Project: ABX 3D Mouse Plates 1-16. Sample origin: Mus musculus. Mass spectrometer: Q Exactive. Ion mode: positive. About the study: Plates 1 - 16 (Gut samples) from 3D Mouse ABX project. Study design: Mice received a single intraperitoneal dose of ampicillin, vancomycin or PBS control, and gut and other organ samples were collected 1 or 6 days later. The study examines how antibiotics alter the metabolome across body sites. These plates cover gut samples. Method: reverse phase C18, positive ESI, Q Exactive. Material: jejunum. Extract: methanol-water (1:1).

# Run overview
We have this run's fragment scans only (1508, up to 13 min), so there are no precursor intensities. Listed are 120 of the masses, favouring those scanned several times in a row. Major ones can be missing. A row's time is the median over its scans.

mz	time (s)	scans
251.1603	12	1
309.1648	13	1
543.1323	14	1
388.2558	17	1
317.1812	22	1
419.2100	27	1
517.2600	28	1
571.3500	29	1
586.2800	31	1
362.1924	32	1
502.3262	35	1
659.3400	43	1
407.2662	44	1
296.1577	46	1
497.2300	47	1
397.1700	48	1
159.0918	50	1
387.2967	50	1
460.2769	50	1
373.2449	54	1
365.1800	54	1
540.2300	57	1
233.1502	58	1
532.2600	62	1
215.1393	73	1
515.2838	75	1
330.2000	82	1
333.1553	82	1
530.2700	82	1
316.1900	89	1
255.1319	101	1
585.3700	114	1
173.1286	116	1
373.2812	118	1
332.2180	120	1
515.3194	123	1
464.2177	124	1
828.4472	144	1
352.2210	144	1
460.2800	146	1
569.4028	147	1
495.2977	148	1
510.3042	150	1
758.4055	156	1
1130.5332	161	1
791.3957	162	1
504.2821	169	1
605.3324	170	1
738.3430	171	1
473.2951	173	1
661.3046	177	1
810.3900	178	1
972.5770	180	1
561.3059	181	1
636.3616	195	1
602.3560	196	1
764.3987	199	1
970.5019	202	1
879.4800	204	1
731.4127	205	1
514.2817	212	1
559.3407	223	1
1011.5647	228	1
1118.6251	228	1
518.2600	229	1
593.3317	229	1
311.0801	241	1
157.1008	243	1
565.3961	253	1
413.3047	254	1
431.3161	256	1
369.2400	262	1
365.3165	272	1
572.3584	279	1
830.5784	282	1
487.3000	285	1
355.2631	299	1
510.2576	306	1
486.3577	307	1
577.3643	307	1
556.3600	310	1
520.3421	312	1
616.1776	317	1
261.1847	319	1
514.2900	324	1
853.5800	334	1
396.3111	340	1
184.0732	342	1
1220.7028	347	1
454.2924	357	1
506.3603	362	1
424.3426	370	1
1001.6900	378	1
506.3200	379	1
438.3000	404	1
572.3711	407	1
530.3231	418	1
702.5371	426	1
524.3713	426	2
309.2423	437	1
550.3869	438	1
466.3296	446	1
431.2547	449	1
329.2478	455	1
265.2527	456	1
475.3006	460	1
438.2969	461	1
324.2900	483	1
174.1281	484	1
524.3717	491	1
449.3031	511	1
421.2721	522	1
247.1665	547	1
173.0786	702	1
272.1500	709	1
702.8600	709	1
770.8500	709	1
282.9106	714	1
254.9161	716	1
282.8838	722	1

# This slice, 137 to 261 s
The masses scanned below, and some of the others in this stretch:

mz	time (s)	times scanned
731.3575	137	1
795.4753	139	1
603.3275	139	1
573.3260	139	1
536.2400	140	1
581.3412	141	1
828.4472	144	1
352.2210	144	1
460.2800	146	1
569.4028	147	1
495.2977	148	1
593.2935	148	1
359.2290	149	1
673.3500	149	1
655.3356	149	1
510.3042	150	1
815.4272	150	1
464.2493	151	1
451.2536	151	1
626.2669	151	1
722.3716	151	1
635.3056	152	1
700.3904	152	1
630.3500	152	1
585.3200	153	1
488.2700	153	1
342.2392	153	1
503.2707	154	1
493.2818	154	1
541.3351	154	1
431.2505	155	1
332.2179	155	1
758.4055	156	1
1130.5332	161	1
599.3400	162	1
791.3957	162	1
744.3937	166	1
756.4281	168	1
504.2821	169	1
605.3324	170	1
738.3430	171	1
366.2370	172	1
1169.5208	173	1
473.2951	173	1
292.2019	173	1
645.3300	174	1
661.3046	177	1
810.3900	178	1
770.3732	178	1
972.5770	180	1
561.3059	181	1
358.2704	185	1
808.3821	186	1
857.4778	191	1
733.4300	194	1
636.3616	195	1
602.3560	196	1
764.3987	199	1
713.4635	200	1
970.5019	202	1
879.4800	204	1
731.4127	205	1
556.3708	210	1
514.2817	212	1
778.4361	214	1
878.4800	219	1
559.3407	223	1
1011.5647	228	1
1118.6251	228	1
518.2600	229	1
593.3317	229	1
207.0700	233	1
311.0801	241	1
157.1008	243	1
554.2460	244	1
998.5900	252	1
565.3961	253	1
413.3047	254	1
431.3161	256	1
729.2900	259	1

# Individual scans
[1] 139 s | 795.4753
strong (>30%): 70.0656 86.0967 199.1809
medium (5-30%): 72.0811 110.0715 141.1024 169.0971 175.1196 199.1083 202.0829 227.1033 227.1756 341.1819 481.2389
Low-mass fragments fit 141.1024 C7H13N2O+, 110.0715 C5H8N3+, 86.0967 C5H12N+, 72.0811 C4H10N+, 70.0656 C4H8N+. Commonly read as 86.0967 (leucine or isoleucine immonium), 70.0656 (proline immonium), though other structures fit. No confident formula. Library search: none.

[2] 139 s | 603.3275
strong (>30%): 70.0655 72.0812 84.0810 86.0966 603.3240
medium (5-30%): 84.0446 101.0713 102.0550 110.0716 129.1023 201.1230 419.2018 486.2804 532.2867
Low-mass fragments fit 110.0716 C5H8N3+, 102.0550 C4H8NO2+, 101.0713 C4H9N2O+, 86.0966 C5H12N+, 84.0810 C5H10N+, 84.0446 C4H6NO+, 72.0812 C4H10N+, 70.0655 C4H8N+. Commonly read as 110.0716 (histidine immonium), 86.0966 (leucine or isoleucine immonium), 84.0810 (lysine or pipecolate immonium), though other structures fit. No confident formula. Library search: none.

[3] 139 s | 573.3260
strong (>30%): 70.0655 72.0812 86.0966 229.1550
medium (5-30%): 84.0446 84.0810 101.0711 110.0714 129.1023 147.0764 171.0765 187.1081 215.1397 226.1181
Ion C25H45N6O9+, likely [M+H]+ of C25H44N6O9; structure open. This scan alone may not settle the call. Confidence 0.74.
Peak formulas, by exact mass: 70.0655: C4H8N+ | 72.0812: C4H10N+ | 84.0446: C4H6NO+ | 84.0810: C5H10N+ | 86.0966: C5H12N+ | 101.0711: C4H9N2O+ | 110.0714: C5H8N3+ | 147.0764: C5H11N2O3+ | 171.0765: C7H11N2O3+ | 187.1081: C8H15N2O3+ | 215.1397: C10H19N2O3+ | 226.1181: C10H16N3O3+ | 229.1550: C11H21N2O3+

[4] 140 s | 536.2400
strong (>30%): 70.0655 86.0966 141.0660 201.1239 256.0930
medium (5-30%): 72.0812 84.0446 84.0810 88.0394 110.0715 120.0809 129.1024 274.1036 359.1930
Ion C21H38N5O9S+, likely [M+H]+ of C21H37N5O9S; structure open. Confidence 0.82.
Peak formulas, by exact mass: 70.0655: C4H8N+ | 72.0812: C4H10N+ | 84.0446: C4H6NO+ | 84.0810: C5H10N+ | 86.0966: C5H12N+ | 88.0394: C3H6NO2+ | 110.0715: C5H8N3+ | 120.0809: C8H10N+ | 141.0660: C6H9N2O2+ | 201.1239: C9H17N2O3+ | 256.0930: C10H14N3O5+ | 274.1036: C10H16N3O6+ | 359.1930: C15H27N4O6+
Chance of each structure for C21H37N5O9S [M+H]+: CCC(C)C(NC(=O)C(CC(=O)O)NC(=O)C(NC(=O)CN)C(C)O)C(=O)NC(CCSC)C(=O)O (in silico) 16% | other 84%

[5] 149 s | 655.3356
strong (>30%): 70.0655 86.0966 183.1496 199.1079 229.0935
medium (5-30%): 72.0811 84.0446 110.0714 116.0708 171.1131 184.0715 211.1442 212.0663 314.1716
Low-mass fragments fit 171.1131 C8H15N2O2+, 116.0708 C5H10NO2+, 110.0714 C5H8N3+, 86.0966 C5H12N+, 84.0446 C4H6NO+, 72.0811 C4H10N+, 70.0655 C4H8N+. Commonly read as 110.0714 (histidine immonium), 84.0446 (glutamate or glutamine fragment), 70.0655 (proline immonium), though other structures fit. No confident formula. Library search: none.

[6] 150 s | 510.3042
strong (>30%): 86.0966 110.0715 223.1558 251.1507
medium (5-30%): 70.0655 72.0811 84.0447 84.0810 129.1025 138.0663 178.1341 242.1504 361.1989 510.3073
Ion C23H40N7O6+, likely [M+H]+ of C23H39N7O6; structure open. Confidence 0.76.
Peak formulas, by exact mass: 70.0655: C4H8N+ | 72.0811: C4H10N+ | 84.0447: C4H6NO+ | 84.0810: C5H10N+ | 86.0966: C5H12N+ | 110.0715: C5H8N3+ | 138.0663: C6H8N3O+ | 178.1341: C10H16N3+ | 223.1558: C11H19N4O+ | 242.1504: C11H20N3O3+ | 251.1507: C12H19N4O2+ | 361.1989: C17H25N6O3+ | 510.3073: C23H40N7O6+ precursor

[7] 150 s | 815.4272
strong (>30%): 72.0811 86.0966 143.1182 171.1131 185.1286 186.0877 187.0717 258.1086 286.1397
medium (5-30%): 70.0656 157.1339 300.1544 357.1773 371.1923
Low-mass fragments fit 171.1131 C8H15N2O2+, 157.1339 C8H17N2O+, 143.1182 C7H15N2O+, 86.0966 C5H12N+, 72.0811 C4H10N+, 70.0656 C4H8N+. Commonly read as 86.0966 (leucine or isoleucine immonium), 70.0656 (proline immonium), though other structures fit. No confident formula. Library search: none.

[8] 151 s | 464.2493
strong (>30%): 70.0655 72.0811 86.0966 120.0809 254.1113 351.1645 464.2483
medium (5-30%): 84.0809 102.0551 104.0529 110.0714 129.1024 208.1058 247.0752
Tentative composition C20H35N5NaO6+. Confidence 0.58.
Peak formulas, by exact mass: 70.0655: C4H8N+ | 72.0811: C4H10N+ | 84.0809: C5H10N+ | 86.0966: C5H12N+ | 102.0551: C4H8NO2+ | 110.0714: C5H8N3+ | 120.0809: C8H10N+ | 208.1058: C8H15N3NaO2+ | 247.0752: C17H11O2+ | 254.1113: C9H17N3NaO4+ | 351.1645: C14H24N4NaO5+ | 464.2483: C20H35N5NaO6+ precursor

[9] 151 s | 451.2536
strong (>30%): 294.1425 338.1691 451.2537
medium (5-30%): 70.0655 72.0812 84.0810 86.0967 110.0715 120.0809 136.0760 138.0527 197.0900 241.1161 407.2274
Tentative composition C20H36N4NaO6+. Confidence 0.69.
Peak formulas, by exact mass: 70.0655: C4H8N+ | 72.0812: C4H10N+ | 84.0810: C5H10N+ | 86.0967: C5H12N+ | 110.0715: C5H8N3+ | 120.0809: C8H10N+ | 136.0760: C8H10NO+ | 138.0527: C5H9NNaO2+ | 197.0900: C7H14N2NaO3+ | 241.1161: C9H18N2NaO4+ | 294.1425: C12H21N3NaO4+ | 338.1691: C14H25N3NaO5+ | 407.2274: C18H32N4NaO5+ (C2H4O lost) | 451.2537: C20H36N4NaO6+ precursor

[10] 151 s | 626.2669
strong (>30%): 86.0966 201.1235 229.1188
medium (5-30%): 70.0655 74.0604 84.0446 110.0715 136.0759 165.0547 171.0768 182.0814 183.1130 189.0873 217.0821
[M+H]+ of C27H39N5O12; a weak lead is CC(C)CC(NC(=O)C(N)CC(=O)O)C(=O)NC(C(=O)NC(CC(=O)O)C(=O)NC(Cc1ccc(O)cc1)C(=O)O)C(C)O or something close to it. Confidence 0.52.
Peak formulas, by exact mass: 70.0655: C4H8N+ | 74.0604: C3H8NO+ | 84.0446: C4H6NO+ | 86.0966: C5H12N+ | 110.0715: C5H8N3+ | 136.0759: C8H10NO+ | 165.0547: C9H9O3+ | 171.0768: C7H11N2O3+ | 182.0814: C9H12NO3+ | 183.1130: C9H15N2O2+ | 189.0873: C7H13N2O4+ | 201.1235: C9H17N2O3+ | 217.0821: C8H13N2O5+ | 229.1188: C10H17N2O4+

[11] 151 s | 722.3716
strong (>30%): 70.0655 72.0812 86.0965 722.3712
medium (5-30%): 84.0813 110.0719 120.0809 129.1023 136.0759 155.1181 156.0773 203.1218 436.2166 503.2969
Ion C31H53N7NaO11+, likely [M+Na]+ of C31H53N7O11; structure open. Another ion of the same compound would help confirm this. Confidence 0.70.
Peak formulas, by exact mass: 70.0655: C4H8N+ | 72.0812: C4H10N+ | 84.0813: C5H10N+ | 86.0965: C5H12N+ | 110.0719: C5H8N3+ | 120.0809: C8H10N+ | 136.0759: C8H10NO+ | 155.1181: C8H15N2O+ | 156.0773: C6H10N3O2+ | 722.3712: C31H53N7NaO11+ precursor

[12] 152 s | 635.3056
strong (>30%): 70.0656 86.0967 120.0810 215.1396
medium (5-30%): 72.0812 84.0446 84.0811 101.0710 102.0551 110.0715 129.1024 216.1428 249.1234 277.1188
Tentative composition C29H43N6O10+. This scan alone may not settle the call. Confidence 0.81.
Peak formulas, by exact mass: 70.0656: C4H8N+ | 72.0812: C4H10N+ | 84.0446: C4H6NO+ | 84.0811: C5H10N+ | 86.0967: C5H12N+ | 101.0710: C4H9N2O+ | 102.0551: C4H8NO2+ | 110.0715: C5H8N3+ | 120.0810: C8H10N+ | 215.1396: C10H19N2O3+ | 249.1234: C13H17N2O3+

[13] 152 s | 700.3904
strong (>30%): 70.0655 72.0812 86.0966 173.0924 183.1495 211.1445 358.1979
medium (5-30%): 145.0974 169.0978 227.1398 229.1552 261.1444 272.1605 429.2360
Comes out with scan 11, and together they fit one molecule, C31H53N7O11, as [M+Na]+ there and [M+H]+ here. So this ion is probably C31H54N7O11+.
Peak formulas, by exact mass: 70.0655: C4H8N+ | 72.0812: C4H10N+ | 86.0966: C5H12N+ | 145.0974: C6H13N2O2+ | 169.0978: C8H13N2O2+ | 173.0924: C7H13N2O3+ | 183.1495: C10H19N2O+ | 211.1445: C11H19N2O2+ | 227.1398: C11H19N2O3+ | 229.1552: C11H21N2O3+ | 261.1444: C11H21N2O5+ | 272.1605: C12H22N3O4+ | 429.2360: C19H33N4O7+
Chance of each structure for C31H53N7O11 [M+H]+: CC(C)CC(NC(=O)C1CCCN1C(=O)C(C)NC(=O)C(NC(=O)C(C)NC(=O)C(N)C(C)O)C(C)C)C(=O)NC(CCC(=O)O)C(=O)O (in silico) 13% | other 87%

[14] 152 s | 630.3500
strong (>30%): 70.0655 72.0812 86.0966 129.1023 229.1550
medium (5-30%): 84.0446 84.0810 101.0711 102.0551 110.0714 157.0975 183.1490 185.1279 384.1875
Low-mass fragments fit 157.0975 C7H13N2O2+, 110.0714 C5H8N3+, 102.0551 C4H8NO2+, 101.0711 C4H9N2O+, 86.0966 C5H12N+, 84.0810 C5H10N+, 84.0446 C4H6NO+, 72.0812 C4H10N+, 70.0655 C4H8N+. Commonly read as 86.0966 (leucine or isoleucine immonium), 84.0810 (lysine or pipecolate immonium), 84.0446 (glutamate or glutamine fragment), though other structures fit. Tentative formulas, best first: C32H48N5O8+ 0.09. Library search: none.

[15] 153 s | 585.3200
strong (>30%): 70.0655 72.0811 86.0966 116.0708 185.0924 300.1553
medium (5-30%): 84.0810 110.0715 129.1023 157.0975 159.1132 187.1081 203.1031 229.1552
Low-mass fragments fit 159.1132 C7H15N2O2+, 157.0975 C7H13N2O2+, 116.0708 C5H10NO2+, 110.0715 C5H8N3+, 86.0966 C5H12N+, 84.0810 C5H10N+, 72.0811 C4H10N+, 70.0655 C4H8N+. Commonly read as 110.0715 (histidine immonium), 86.0966 (leucine or isoleucine immonium), 84.0810 (lysine or pipecolate immonium), though other structures fit. No confident formula. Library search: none.

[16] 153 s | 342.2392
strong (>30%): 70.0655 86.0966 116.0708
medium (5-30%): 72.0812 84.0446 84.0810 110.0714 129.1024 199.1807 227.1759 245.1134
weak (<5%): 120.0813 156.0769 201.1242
[M+H]+ of C17H31N3O4; a weak lead is Ile-Ile-Pro, CCC(C)C(N)C(=O)NC(C(=O)N1CCCC1C(=O)O)C(C)CC or something close to it. Confidence 0.52.
Peak formulas, by exact mass: 70.0655: C4H8N+ | 72.0812: C4H10N+ | 84.0446: C4H6NO+ | 84.0810: C5H10N+ | 86.0966: C5H12N+ | 110.0714: C5H8N3+ | 116.0708: C5H10NO2+ | 199.1807: C11H23N2O+ | 201.1242: C9H17N2O3+ | 227.1759: C12H23N2O2+
Chance of each structure for C17H31N3O4 [M+H]+: Ile-Ile-Pro, CCC(C)C(N)C(=O)NC(C(=O)N1CCCC1C(=O)O)C(C)CC 25% | Ile-Leu-Pro, CCC(C)C(N)C(=O)NC(CC(C)C)C(=O)N1CCCC1C(=O)O 8% | Leu-Ile-Pro, CCC(C)C(NC(=O)C(N)CC(C)C)C(=O)N1CCCC1C(=O)O 5% | Leu-Leu-Pro, CC(C)CC(N)C(=O)NC(CC(C)C)C(=O)N1CCCC1C(=O)O 5% | other 57%

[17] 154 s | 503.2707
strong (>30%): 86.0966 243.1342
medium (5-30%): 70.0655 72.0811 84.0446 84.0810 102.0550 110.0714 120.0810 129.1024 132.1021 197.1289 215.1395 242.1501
Ion C22H39N4O9+, likely [M+H]+ of C22H38N4O9; structure open. Confidence 0.74.
Peak formulas, by exact mass: 70.0655: C4H8N+ | 72.0811: C4H10N+ | 84.0446: C4H6NO+ | 84.0810: C5H10N+ | 86.0966: C5H12N+ | 102.0550: C4H8NO2+ | 110.0714: C5H8N3+ | 120.0810: C8H10N+ | 132.1021: C6H14NO2+ | 197.1289: C10H17N2O2+ | 215.1395: C10H19N2O3+ | 242.1501: C11H20N3O3+ | 243.1342: C11H19N2O4+
Chance of each structure for C22H38N4O9 [M+H]+: CC(C)CC(N)C(=O)NC(CCC(=O)O)C(=O)NC(CCC(=O)O)C(=O)NC(CC(C)C)C(=O)O 13% | other 87%

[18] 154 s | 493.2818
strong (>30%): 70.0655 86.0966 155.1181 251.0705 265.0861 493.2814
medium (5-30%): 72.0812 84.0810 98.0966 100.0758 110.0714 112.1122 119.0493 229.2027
Tentative composition C28H37N4O4+. Confidence 0.50.
Peak formulas, by exact mass: 70.0655: C4H8N+ | 72.0812: C4H10N+ | 84.0810: C5H10N+ | 86.0966: C5H12N+ | 98.0966: C6H12N+ | 100.0758: C5H10NO+ | 110.0714: C5H8N3+ | 112.1122: C7H14N+ | 119.0493: C8H7O+ | 155.1181: C8H15N2O+ | 229.2027: C11H25N4O+ | 251.0705: C16H11O3+ | 265.0861: C17H13O3+ | 493.2814: C28H37N4O4+ precursor
Chance of each structure for C28H36N4O4 [M+H]+: O=C1C2c3cc(ccc3OC2c2ccc(O)cc2)C2CC(O)=NCCCN1CCCCNCCCN2 21% | other 79%

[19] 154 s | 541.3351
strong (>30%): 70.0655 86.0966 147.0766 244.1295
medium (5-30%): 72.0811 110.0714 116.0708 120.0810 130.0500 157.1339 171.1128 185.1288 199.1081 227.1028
Ion C25H45N6O7+, likely [M+H]+ of C25H44N6O7; structure open. Confidence 0.97.
Peak formulas, by exact mass: 70.0655: C4H8N+ | 72.0811: C4H10N+ | 86.0966: C5H12N+ | 110.0714: C5H8N3+ | 116.0708: C5H10NO2+ | 120.0810: C8H10N+ | 130.0500: C5H8NO3+ | 147.0766: C5H11N2O3+ | 157.1339: C8H17N2O+ | 171.1128: C8H15N2O2+ | 185.1288: C9H17N2O2+ | 199.1081: C9H15N2O3+ | 227.1028: C10H15N2O4+ | 244.1295: C10H18N3O4+

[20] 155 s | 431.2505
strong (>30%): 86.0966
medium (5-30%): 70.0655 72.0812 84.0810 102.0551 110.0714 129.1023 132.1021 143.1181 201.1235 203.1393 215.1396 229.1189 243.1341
[M+H]+ of C19H34N4O7; a weak lead is CCC(C)C(N)C(=O)NC(C)C(=O)NC(C(=O)NC(CCC(=O)O)C(=O)O)C(C)C or something close to it. Confidence 0.51.
Peak formulas, by exact mass: 70.0655: C4H8N+ | 72.0812: C4H10N+ | 84.0810: C5H10N+ | 86.0966: C5H12N+ | 102.0551: C4H8NO2+ | 110.0714: C5H8N3+ | 132.1021: C6H14NO2+ | 143.1181: C7H15N2O+ | 201.1235: C9H17N2O3+ | 203.1393: C9H19N2O3+ | 215.1396: C10H19N2O3+ | 229.1189: C10H17N2O4+ | 243.1341: C11H19N2O4+

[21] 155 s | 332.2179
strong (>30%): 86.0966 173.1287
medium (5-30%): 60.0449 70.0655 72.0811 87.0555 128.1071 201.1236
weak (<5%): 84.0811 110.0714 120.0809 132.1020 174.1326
Ion C15H30N3O5+, likely [M+H]+ of C15H29N3O5; structure open. Confidence 0.98.
Peak formulas, by exact mass: 60.0449: C2H6NO+ | 70.0655: C4H8N+ | 72.0811: C4H10N+ | 86.0966: C5H12N+ | 87.0555: C3H7N2O+ | 110.0714: C5H8N3+ | 120.0809: C8H10N+ | 128.1071: C7H14NO+ | 173.1287: C8H17N2O2+ | 201.1236: C9H17N2O3+
Chance of each structure for C15H29N3O5 [M+H]+: Ser-Ile-Ile, CCC(C)C(NC(=O)C(NC(=O)C(N)CO)C(C)CC)C(=O)O 16% | Ser-Ile-Leu, CCC(C)C(NC(=O)C(N)CO)C(=O)NC(CC(C)C)C(=O)O 10% | Ser-Leu-Leu, CC(C)CC(NC(=O)C(CC(C)C)NC(=O)C(N)CO)C(=O)O 4% | Ser-Leu-Ile, CCC(C)C(NC(=O)C(CC(C)C)NC(=O)C(N)CO)C(=O)O 4% | other 66%

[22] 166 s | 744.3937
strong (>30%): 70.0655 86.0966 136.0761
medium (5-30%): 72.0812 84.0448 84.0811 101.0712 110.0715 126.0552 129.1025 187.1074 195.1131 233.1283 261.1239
Low-mass fragments fit 136.0761 C8H10NO+, 126.0552 C6H8NO2+, 110.0715 C5H8N3+, 101.0712 C4H9N2O+, 86.0966 C5H12N+, 84.0811 C5H10N+, 84.0448 C4H6NO+, 72.0812 C4H10N+, 70.0655 C4H8N+. Commonly read as 136.0761 (tyrosine immonium), 86.0966 (leucine or isoleucine immonium), 70.0655 (proline immonium), though other structures fit. No confident formula. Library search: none.

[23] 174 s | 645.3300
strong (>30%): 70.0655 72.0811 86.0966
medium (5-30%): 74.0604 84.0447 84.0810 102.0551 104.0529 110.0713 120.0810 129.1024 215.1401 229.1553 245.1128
Low-mass fragments fit 120.0810 C8H10N+, 110.0713 C5H8N3+, 102.0551 C4H8NO2+, 86.0966 C5H12N+, 84.0810 C5H10N+, 84.0447 C4H6NO+, 74.0604 C3H8NO+, 72.0811 C4H10N+, 70.0655 C4H8N+. Commonly read as 86.0966 (leucine or isoleucine immonium), 70.0655 (proline immonium), though other structures fit. No confident formula. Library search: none.

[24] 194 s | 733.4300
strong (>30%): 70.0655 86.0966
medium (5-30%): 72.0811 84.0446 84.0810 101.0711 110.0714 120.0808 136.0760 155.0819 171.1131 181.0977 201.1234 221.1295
Low-mass fragments fit 171.1131 C8H15N2O2+, 155.0819 C7H11N2O2+, 136.0760 C8H10NO+, 120.0808 C8H10N+, 110.0714 C5H8N3+, 101.0711 C4H9N2O+, 86.0966 C5H12N+, 84.0810 C5H10N+, 84.0446 C4H6NO+, 72.0811 C4H10N+, 70.0655 C4H8N+. Commonly read as 120.0808 (phenylalanine immonium), 110.0714 (histidine immonium), 86.0966 (leucine or isoleucine immonium), though other structures fit. No confident formula. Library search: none.

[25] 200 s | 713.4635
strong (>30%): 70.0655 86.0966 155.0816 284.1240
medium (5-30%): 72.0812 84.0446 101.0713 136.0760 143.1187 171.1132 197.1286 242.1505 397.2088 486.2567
Low-mass fragments fit 171.1132 C8H15N2O2+, 155.0816 C7H11N2O2+, 143.1187 C7H15N2O+, 136.0760 C8H10NO+, 101.0713 C4H9N2O+, 86.0966 C5H12N+, 84.0446 C4H6NO+, 72.0812 C4H10N+, 70.0655 C4H8N+. Commonly read as 86.0966 (leucine or isoleucine immonium), 70.0655 (proline immonium), though other structures fit. No confident formula. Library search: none.

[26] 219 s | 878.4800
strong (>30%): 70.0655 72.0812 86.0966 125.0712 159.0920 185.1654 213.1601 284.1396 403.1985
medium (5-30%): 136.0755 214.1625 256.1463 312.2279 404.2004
Tentative composition C49H64N7O8+. Confidence 0.54.
Peak formulas, by exact mass: 70.0655: C4H8N+ | 72.0812: C4H10N+ | 86.0966: C5H12N+ | 125.0712: C6H9N2O+ | 136.0755: C8H10NO+ | 159.0920: C10H11N2+ | 185.1654: C10H21N2O+ | 213.1601: C11H21N2O2+ | 256.1463: C17H20O2+• | 284.1396: C16H18N3O2+ | 312.2279: C16H30N3O3+ | 403.1985: C20H27N4O5+

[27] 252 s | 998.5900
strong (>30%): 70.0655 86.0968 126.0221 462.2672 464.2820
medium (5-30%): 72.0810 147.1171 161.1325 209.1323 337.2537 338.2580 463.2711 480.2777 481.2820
Low-mass fragments fit 161.1325 C12H17+, 147.1171 C11H15+, 86.0968 C5H12N+, 72.0810 C4H10N+, 70.0655 C4H8N+. Commonly read as 86.0968 (leucine or isoleucine immonium), 70.0655 (proline immonium), though other structures fit. No confident formula. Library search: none.

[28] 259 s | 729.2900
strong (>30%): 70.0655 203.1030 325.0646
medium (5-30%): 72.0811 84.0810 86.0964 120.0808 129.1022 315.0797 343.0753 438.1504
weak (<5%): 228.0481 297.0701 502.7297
Low-mass fragments fit 120.0808 C8H10N+, 86.0964 C5H12N+, 84.0810 C5H10N+, 72.0811 C4H10N+, 70.0655 C4H8N+. Commonly read as 86.0964 (leucine or isoleucine immonium), 70.0655 (proline immonium), though other structures fit. No confident formula. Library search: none.

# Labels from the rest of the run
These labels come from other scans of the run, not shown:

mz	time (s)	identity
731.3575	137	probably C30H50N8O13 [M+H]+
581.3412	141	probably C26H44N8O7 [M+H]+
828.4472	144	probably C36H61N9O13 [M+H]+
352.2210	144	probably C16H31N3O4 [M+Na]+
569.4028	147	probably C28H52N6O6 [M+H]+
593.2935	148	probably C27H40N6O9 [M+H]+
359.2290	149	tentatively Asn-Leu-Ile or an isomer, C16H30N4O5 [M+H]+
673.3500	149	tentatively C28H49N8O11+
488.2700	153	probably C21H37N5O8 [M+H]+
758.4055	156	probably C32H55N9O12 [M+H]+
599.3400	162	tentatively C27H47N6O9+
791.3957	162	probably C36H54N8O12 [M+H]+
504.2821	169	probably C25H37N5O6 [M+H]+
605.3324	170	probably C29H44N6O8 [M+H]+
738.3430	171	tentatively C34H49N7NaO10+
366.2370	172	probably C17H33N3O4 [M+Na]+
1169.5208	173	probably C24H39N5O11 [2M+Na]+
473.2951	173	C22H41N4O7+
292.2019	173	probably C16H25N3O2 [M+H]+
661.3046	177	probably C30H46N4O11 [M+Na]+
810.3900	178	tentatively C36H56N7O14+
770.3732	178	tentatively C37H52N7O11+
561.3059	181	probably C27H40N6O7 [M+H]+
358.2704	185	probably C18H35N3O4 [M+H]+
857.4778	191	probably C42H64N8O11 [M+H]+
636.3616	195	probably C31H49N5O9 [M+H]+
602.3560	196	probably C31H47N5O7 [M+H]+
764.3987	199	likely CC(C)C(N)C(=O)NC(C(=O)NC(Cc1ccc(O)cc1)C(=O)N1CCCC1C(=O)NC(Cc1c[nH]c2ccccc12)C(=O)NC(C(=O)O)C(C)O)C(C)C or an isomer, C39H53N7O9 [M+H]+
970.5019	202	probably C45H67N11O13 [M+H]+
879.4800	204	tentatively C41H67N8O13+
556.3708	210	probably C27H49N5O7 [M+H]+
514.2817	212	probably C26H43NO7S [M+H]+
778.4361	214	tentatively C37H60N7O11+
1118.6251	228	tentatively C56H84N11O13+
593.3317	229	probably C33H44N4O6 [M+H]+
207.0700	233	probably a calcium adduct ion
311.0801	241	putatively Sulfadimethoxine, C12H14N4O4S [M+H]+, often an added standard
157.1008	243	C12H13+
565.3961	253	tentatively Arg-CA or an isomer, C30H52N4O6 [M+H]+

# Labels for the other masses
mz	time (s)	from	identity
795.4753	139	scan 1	unknown
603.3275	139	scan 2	unknown
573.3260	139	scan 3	probably C25H44N6O9 [M+H]+
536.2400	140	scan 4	probably C21H37N5O9S [M+H]+
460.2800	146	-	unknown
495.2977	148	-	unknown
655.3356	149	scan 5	unknown
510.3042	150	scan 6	probably C23H39N7O6 [M+H]+
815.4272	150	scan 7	unknown
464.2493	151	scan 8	tentatively C20H35N5NaO6+
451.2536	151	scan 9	tentatively C20H36N4NaO6+
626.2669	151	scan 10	tentatively CC(C)CC(NC(=O)C(N)CC(=O)O)C(=O)NC(C(=O)NC(CC(=O)O)C(=O)NC(Cc1ccc(O)cc1)C(=O)O)C(C)O or an isomer, C27H39N5O12 [M+H]+
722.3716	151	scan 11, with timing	probably [M+Na]+ of the molecule that gives 700.3904 (C31H53N7O11)
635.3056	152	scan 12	tentatively C29H43N6O10+
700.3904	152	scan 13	probably C31H53N7O11 [M+H]+
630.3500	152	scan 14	unknown
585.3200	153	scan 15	unknown
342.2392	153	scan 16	tentatively Ile-Ile-Pro or an isomer, C17H31N3O4 [M+H]+
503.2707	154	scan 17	probably C22H38N4O9 [M+H]+
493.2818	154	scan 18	tentatively C28H37N4O4+
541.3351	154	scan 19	probably C25H44N6O7 [M+H]+
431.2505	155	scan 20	tentatively CCC(C)C(N)C(=O)NC(C)C(=O)NC(C(=O)NC(CCC(=O)O)C(=O)O)C(C)C or an isomer, C19H34N4O7 [M+H]+
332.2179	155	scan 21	probably C15H29N3O5 [M+H]+
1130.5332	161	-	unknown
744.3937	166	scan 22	unknown
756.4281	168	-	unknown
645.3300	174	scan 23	unknown
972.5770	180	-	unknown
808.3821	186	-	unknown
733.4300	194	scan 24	unknown
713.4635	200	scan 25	unknown
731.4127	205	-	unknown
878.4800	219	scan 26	tentatively C49H64N7O8+
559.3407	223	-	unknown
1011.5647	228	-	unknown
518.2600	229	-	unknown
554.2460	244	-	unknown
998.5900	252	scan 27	unknown
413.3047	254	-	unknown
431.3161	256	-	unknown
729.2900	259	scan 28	unknown

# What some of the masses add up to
- At 152 s, 2 masses probably come from one molecule, C31H53N7O11: 700.3904 [M+H]+ and 722.3716 [M+Na]+.